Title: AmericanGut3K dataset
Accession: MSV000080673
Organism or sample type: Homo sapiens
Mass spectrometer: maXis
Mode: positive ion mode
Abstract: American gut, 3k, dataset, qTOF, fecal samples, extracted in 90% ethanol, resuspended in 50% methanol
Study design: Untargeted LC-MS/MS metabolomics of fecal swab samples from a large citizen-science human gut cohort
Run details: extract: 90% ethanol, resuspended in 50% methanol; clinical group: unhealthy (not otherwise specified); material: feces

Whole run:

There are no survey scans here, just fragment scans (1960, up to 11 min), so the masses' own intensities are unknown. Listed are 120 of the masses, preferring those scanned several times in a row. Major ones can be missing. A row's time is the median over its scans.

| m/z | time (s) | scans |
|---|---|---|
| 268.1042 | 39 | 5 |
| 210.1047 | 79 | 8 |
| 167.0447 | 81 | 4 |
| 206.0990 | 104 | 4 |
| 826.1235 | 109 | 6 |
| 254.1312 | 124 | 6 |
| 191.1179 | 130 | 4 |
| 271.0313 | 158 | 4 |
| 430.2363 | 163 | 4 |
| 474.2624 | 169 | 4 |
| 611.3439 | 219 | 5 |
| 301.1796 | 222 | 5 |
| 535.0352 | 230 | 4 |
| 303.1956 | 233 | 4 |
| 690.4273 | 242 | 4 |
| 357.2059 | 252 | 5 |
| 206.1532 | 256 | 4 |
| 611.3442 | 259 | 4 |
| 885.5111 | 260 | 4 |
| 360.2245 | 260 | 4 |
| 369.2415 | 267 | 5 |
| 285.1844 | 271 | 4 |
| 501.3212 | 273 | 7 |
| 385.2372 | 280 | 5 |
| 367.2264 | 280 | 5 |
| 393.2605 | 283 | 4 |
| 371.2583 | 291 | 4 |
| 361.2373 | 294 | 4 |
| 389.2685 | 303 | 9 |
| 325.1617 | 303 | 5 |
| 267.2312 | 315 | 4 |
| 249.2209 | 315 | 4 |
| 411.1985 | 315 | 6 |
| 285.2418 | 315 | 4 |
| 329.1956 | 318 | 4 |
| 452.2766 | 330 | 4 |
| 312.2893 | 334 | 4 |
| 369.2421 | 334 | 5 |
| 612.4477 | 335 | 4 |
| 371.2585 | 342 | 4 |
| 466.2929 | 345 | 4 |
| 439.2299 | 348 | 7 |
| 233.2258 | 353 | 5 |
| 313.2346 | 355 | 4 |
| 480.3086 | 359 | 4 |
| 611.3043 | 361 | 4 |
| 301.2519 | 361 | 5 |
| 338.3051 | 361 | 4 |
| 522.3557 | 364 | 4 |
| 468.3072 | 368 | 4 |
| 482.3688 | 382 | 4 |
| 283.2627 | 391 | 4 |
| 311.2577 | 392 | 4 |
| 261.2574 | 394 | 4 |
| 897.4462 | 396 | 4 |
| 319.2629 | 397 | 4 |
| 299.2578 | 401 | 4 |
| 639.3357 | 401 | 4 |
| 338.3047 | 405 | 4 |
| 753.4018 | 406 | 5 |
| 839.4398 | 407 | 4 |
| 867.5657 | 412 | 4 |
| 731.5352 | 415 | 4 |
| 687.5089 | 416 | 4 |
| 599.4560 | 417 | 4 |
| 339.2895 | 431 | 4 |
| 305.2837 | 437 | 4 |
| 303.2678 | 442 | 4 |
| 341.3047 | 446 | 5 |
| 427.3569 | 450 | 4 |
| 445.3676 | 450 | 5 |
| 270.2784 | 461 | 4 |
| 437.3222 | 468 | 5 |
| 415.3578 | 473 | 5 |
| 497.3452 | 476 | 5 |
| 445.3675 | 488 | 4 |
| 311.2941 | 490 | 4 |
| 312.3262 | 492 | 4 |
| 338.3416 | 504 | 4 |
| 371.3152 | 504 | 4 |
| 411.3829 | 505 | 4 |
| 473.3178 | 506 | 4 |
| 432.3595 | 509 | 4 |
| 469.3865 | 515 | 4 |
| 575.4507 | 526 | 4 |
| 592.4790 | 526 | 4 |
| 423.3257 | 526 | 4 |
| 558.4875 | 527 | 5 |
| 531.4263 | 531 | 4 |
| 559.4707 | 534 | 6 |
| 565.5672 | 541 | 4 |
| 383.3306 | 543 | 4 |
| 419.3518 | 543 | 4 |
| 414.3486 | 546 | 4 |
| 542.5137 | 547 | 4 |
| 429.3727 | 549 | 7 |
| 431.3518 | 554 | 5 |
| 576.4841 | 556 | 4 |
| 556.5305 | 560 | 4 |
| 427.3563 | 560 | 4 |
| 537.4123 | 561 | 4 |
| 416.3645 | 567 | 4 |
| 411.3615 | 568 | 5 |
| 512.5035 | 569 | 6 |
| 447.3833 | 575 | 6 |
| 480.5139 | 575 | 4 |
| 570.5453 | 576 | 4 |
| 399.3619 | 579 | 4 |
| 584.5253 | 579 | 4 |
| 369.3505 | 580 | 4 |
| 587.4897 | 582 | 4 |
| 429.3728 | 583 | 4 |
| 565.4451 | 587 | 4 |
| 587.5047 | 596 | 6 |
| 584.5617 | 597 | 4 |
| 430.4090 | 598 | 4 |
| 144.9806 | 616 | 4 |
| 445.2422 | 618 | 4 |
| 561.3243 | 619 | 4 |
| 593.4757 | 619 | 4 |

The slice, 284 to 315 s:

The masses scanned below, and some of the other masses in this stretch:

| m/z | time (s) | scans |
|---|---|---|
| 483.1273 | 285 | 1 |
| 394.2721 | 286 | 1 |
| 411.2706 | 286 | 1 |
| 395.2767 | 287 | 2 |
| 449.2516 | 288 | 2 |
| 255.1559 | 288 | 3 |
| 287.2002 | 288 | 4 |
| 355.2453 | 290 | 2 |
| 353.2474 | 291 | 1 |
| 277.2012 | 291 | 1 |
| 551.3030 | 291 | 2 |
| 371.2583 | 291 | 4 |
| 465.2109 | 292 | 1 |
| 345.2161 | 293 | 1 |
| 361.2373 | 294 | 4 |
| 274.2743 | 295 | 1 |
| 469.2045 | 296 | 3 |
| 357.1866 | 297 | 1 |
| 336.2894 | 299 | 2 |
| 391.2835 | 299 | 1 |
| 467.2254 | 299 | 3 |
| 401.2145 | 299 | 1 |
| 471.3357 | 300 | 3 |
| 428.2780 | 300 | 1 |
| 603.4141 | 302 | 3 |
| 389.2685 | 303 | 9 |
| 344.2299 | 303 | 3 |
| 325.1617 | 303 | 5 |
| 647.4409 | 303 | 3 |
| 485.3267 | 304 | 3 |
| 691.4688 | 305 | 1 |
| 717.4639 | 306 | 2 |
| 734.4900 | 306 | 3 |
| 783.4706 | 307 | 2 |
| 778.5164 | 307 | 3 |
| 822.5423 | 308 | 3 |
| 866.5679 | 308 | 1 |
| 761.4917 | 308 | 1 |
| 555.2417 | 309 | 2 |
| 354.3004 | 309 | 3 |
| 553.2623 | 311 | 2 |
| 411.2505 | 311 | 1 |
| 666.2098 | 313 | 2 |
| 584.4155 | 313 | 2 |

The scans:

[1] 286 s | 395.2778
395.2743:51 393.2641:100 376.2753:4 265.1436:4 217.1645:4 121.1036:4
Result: Tentative formulas, best first: C23H39O5+, score 0.24.

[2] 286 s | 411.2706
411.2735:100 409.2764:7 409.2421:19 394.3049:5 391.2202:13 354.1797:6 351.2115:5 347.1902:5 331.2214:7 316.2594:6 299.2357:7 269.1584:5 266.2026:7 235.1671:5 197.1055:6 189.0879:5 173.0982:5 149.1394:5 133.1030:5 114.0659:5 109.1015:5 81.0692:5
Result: Small ions: 149.1394 C5H17N4O+, 109.1015 C8H13+, 81.0692 C6H9+.

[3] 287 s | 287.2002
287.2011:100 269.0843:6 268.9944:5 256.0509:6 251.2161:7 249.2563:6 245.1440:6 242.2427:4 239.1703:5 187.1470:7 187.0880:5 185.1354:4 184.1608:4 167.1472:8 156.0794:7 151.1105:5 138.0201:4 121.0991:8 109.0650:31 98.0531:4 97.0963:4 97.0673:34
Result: Ion formula C19H27O2+; adduct and structure open.

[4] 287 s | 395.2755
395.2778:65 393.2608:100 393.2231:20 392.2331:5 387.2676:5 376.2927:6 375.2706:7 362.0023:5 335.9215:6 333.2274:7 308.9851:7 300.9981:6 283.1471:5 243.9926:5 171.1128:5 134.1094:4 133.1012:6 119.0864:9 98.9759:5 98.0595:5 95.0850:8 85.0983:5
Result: Small ions: 133.1012 C10H13+, 95.0850 C7H11+.

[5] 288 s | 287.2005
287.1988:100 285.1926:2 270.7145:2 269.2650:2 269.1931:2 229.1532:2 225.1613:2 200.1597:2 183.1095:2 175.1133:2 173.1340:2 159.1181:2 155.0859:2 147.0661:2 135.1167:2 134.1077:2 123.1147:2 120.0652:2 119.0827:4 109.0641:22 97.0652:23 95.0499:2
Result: Tentatively 4-Androstene-3,17-dione, CC12CCC3C(CCC4=CC(=O)CCC43C)C1CCC2=O or a related isomer (C19H26O2, [M+H]+). Class: Steroids and steroid derivatives.
Possible structures for C19H26O2 [M+H]+ (probability): 4-Androstene-3,17-dione, CC12CCC3C(CCC4=CC(=O)CCC43C)C1CCC2=O (0.25); CC1C(=O)CCC2C1CC1C2CCC2=CC(=O)CCC21C (0.11); CC12CCC3C(=C1CCC2O)CCC1=CC(=O)CCC13C (0.05); CC12CCCC1C1CCC3=CC(=O)CCC3(C)C1CC2=O (0.05); CC12CCC(=O)C=C1CCC1C3CCCC(=O)C3CCC12 (0.03); other (0.51)
Peak formulas, by exact mass: 97.0652 C6H9O+; 109.0641 C7H9O+; 135.1167 C10H15+; 155.0859 C12H11+

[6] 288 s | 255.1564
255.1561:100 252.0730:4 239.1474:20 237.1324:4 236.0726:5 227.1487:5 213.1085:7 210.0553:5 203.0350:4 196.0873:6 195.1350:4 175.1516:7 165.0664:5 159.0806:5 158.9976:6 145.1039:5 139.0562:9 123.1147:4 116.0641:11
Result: Tentative composition C12H24NaO4+. A better scan would help confirm this.

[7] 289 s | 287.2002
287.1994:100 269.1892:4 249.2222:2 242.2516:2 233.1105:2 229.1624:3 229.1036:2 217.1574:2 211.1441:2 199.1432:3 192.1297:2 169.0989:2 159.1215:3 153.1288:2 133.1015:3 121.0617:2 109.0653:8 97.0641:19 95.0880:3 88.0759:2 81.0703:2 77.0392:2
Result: Ion formula C19H27O2+; adduct and structure open. Class: Steroids and steroid derivatives.
Possible structures for C19H26O2 [M+H]+ (probability): CC1C2=CC(=O)CCC2(C)C2CCC3(C)C(=O)CCC3C12 (0.06); CC1C(=O)CCC2C1CC1C2CCC2=CC(=O)CCC21C (0.04); other (0.90)
Peak formulas, by exact mass: 77.0392 C6H5+; 81.0703 C6H9+; 97.0641 C6H9O+; 109.0653 C7H9O+; 133.1015 C10H13+; 217.1574 C15H21O+ (loss of C4H6O); 269.1892 C19H25O+ (loss of H2O); 287.1994 C19H27O2+ precursor

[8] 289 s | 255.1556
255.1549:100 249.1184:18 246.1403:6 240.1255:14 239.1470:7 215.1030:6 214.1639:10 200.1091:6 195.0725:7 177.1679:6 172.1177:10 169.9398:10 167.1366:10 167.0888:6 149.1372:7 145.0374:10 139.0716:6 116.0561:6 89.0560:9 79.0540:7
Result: Tentative composition C12H24NaO4+. A better scan would help confirm this.

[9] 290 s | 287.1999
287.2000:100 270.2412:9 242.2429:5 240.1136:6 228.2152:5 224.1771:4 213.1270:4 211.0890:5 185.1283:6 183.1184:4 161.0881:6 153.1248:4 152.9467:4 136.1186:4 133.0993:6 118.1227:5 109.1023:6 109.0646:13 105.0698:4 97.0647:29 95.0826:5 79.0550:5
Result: Ion C19H27O2+, likely [M+H]+ of C19H26O2; structure open.

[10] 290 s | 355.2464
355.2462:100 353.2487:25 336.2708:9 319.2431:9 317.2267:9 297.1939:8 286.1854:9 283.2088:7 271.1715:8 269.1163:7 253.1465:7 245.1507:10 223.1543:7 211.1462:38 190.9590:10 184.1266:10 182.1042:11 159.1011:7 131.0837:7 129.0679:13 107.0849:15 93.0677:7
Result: Tentative composition C18H36NaO5+. This ion alone may not settle the call.

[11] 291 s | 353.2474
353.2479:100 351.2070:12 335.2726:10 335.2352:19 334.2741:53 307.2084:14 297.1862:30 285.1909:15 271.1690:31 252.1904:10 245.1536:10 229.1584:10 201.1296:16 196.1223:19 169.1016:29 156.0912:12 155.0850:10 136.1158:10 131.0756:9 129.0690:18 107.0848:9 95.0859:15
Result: Losses from the precursor: H2O to 335.2352. Small ions: 169.1016 C13H13+, 155.0850 C12H11+, 129.0690 C10H9+, 107.0848 C8H11+, 95.0859 C7H11+.

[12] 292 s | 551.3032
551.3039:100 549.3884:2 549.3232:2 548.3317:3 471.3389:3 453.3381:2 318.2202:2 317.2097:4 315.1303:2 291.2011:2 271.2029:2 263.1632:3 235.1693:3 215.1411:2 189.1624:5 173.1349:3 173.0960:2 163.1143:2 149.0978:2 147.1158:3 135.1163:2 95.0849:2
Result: Small ions: 147.1158 C11H15+, 135.1163 C10H15+, 95.0849 C7H11+.

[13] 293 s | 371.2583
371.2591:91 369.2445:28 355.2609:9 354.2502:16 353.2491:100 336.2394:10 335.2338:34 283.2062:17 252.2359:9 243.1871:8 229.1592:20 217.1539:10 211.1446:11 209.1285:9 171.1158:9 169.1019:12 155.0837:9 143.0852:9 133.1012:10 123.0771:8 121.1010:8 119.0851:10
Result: Ion formula C24H35O3+; adduct and structure open. A better scan would help confirm this.

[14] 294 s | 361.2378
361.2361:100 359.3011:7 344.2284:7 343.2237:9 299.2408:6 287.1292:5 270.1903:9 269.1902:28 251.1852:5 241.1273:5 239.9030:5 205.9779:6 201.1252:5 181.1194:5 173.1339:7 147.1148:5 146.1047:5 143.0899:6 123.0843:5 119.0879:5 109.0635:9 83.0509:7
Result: Ion formula C22H33O4+; adduct and structure open.

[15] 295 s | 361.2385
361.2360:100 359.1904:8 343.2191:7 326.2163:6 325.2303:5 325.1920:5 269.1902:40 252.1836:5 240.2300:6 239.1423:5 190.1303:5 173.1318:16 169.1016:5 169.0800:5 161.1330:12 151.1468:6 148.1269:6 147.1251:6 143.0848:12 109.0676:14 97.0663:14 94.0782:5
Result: Ion C22H33O4+, likely [M+H]+ of C22H32O4; structure open.

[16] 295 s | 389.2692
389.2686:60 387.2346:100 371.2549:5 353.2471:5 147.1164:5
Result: Ion formula C24H37O4+; adduct and structure open. A better scan would help confirm this. Some main peaks are unassigned, so the spectrum may be mixed.

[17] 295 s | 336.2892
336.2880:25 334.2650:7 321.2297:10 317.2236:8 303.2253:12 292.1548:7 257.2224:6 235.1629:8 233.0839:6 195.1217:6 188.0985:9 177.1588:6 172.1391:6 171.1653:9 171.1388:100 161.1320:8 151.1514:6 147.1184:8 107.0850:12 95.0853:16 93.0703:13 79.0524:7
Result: Ion formula C21H38NO2+; adduct and structure open.

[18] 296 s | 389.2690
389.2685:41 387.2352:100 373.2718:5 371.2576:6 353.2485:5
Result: Ion formula C24H37O4+; adduct and structure open. A better scan would help confirm this. Some main peaks are unassigned, so the spectrum may be mixed.

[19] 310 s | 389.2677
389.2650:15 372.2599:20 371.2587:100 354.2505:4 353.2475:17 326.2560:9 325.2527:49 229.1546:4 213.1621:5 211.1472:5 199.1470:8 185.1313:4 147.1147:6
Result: Tentatively 3,12-Diketocholanic acid, CC(CCC(=O)O)C1CCC2C3CCC4CC(=O)CCC4(C)C3CC(=O)C12C or a related isomer (C24H36O4, [M+H]+). Class: Steroids and steroid derivatives.
Possible structures for C24H36O4 [M+H]+ (probability): 3,12-Diketocholanic acid, CC(CCC(=O)O)C1CCC2C3CCC4CC(=O)CCC4(C)C3CC(=O)C12C (0.32); 7,12-Dioxo-5beta-cholan-24-oic acid, CC(CCC(=O)O)C1CCC2C3C(=O)CC4CCCCC4(C)C3CC(=O)C12C (0.05); other (0.63)
Peak formulas, by exact mass: 185.1313 C14H17+; 199.1470 C15H19+; 211.1472 C16H19+; 213.1621 C16H21+; 325.2527 C23H33O+ (loss of CH2O2 + H2O); 353.2475 C24H33O2+ (loss of 2 H2O); 371.2587 C24H35O3+ (loss of H2O); 389.2650 C24H37O4+ precursor

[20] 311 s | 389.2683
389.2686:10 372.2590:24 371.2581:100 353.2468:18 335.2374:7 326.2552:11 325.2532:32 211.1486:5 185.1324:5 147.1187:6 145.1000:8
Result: Tentatively 3,12-Diketocholanic acid, CC(CCC(=O)O)C1CCC2C3CCC4CC(=O)CCC4(C)C3CC(=O)C12C or a related isomer (C24H36O4, [M+H]+). Class: Steroids and steroid derivatives.
Possible structures for C24H36O4 [M+H]+ (probability): 3,12-Diketocholanic acid, CC(CCC(=O)O)C1CCC2C3CCC4CC(=O)CCC4(C)C3CC(=O)C12C (0.32); 7,12-Dioxo-5beta-cholan-24-oic acid, CC(CCC(=O)O)C1CCC2C3C(=O)CC4CCCCC4(C)C3CC(=O)C12C (0.05); other (0.63)
Peak formulas, by exact mass: 145.1000 C11H13+; 185.1324 C14H17+; 211.1486 C16H19+; 325.2532 C23H33O+ (loss of CH2O2 + H2O); 335.2374 C24H31O+ (loss of 3 H2O); 353.2468 C24H33O2+ (loss of 2 H2O); 371.2581 C24H35O3+ (loss of H2O); 389.2686 C24H37O4+ precursor

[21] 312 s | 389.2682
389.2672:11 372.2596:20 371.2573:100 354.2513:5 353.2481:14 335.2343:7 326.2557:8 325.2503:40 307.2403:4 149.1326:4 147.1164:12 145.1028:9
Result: Tentatively 3,12-Diketocholanic acid, CC(CCC(=O)O)C1CCC2C3CCC4CC(=O)CCC4(C)C3CC(=O)C12C or a related isomer (C24H36O4, [M+H]+). Class: Steroids and steroid derivatives.
Possible structures for C24H36O4 [M+H]+ (probability): 3,12-Diketocholanic acid, CC(CCC(=O)O)C1CCC2C3CCC4CC(=O)CCC4(C)C3CC(=O)C12C (0.32); 7,12-Dioxo-5beta-cholan-24-oic acid, CC(CCC(=O)O)C1CCC2C3C(=O)CC4CCCCC4(C)C3CC(=O)C12C (0.05); other (0.63)
Peak formulas, by exact mass: 147.1164 C11H15+; 149.1326 C11H17+; 307.2403 C23H31+; 325.2503 C23H33O+ (loss of CH2O2 + H2O); 335.2343 C24H31O+ (loss of 3 H2O); 353.2481 C24H33O2+ (loss of 2 H2O); 371.2573 C24H35O3+ (loss of H2O)

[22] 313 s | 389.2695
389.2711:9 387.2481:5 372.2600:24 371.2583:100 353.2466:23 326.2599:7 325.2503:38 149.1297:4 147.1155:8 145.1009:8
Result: Tentatively 3,12-Diketocholanic acid, CC(CCC(=O)O)C1CCC2C3CCC4CC(=O)CCC4(C)C3CC(=O)C12C or a related isomer (C24H36O4, [M+H]+). Class: Steroids and steroid derivatives.
Possible structures for C24H36O4 [M+H]+ (probability): 3,12-Diketocholanic acid, CC(CCC(=O)O)C1CCC2C3CCC4CC(=O)CCC4(C)C3CC(=O)C12C (0.32); 7,12-Dioxo-5beta-cholan-24-oic acid, CC(CCC(=O)O)C1CCC2C3C(=O)CC4CCCCC4(C)C3CC(=O)C12C (0.05); other (0.63)
Peak formulas, by exact mass: 145.1009 C11H13+; 147.1155 C11H15+; 325.2503 C23H33O+ (loss of CH2O2 + H2O); 353.2466 C24H33O2+ (loss of 2 H2O); 371.2583 C24H35O3+ (loss of H2O); 389.2711 C24H37O4+ precursor

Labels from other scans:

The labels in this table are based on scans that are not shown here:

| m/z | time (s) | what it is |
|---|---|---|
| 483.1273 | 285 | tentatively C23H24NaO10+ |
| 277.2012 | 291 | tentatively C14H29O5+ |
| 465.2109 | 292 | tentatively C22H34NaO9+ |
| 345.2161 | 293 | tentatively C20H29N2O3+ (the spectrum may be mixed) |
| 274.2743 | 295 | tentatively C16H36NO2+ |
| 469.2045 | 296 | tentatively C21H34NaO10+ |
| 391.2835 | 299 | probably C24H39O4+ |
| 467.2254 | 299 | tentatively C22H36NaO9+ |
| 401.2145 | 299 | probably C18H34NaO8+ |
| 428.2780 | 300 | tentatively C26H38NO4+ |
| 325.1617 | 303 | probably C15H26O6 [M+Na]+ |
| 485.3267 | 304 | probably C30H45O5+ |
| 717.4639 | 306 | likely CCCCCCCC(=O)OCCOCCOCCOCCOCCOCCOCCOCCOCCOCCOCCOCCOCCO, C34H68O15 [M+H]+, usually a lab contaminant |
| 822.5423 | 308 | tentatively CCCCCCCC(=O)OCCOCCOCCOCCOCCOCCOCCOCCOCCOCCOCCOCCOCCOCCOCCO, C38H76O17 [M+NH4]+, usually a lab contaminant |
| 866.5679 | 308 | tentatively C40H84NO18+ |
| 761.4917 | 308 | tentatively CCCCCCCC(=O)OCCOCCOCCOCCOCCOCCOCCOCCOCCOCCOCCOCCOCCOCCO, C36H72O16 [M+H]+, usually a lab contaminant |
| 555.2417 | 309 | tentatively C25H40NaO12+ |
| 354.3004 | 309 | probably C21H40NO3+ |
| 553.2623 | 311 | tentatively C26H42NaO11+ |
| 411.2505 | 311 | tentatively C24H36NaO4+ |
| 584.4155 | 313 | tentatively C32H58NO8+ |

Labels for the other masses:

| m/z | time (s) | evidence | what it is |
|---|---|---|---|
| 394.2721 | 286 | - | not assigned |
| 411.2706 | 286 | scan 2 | not assigned |
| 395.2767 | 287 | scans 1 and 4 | not assigned |
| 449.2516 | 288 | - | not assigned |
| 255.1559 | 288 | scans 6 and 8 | tentatively C12H24NaO4+ |
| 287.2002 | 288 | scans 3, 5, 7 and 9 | tentatively 4-Androstene-3,17-dione or an isomer, C19H26O2 [M+H]+ |
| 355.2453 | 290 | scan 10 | tentatively C18H36NaO5+ |
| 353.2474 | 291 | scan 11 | not assigned |
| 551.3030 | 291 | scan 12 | not assigned |
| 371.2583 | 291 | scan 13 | probably C24H35O3+ |
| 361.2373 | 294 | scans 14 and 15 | probably C22H32O4 [M+H]+ |
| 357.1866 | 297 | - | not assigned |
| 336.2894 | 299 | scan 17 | probably C21H38NO2+ |
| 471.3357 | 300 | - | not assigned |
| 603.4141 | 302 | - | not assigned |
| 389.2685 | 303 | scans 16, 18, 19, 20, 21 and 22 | tentatively 3,12-Diketocholanic acid or an isomer, C24H36O4 [M+H]+ |
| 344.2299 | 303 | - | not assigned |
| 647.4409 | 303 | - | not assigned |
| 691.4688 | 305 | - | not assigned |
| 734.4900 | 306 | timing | probably [M+NH4]+ of the molecule that gives 717.4639 (C34H68O15), usually a lab contaminant |
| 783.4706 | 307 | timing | probably [M+Na]+ of the molecule that gives 761.4917 (C36H72O16), usually a lab contaminant |
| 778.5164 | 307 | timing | probably [M+NH4]+ of the molecule that gives 761.4917 (C36H72O16), usually a lab contaminant |
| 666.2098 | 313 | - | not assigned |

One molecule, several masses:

- At 306 s, 2 masses probably come from one molecule, likely CCCCCCCC(=O)OCCOCCOCCOCCOCCOCCOCCOCCOCCOCCOCCOCCOCCO (C34H68O15), usually a lab contaminant: 717.4639 [M+H]+ and 734.4900 [M+NH4]+.
- At 308 s, 3 masses probably come from one molecule, tentatively CCCCCCCC(=O)OCCOCCOCCOCCOCCOCCOCCOCCOCCOCCOCCOCCOCCOCCO (C36H72O16), usually a lab contaminant: 761.4917 [M+H]+, 783.4706 [M+Na]+ and 778.5164 [M+NH4]+.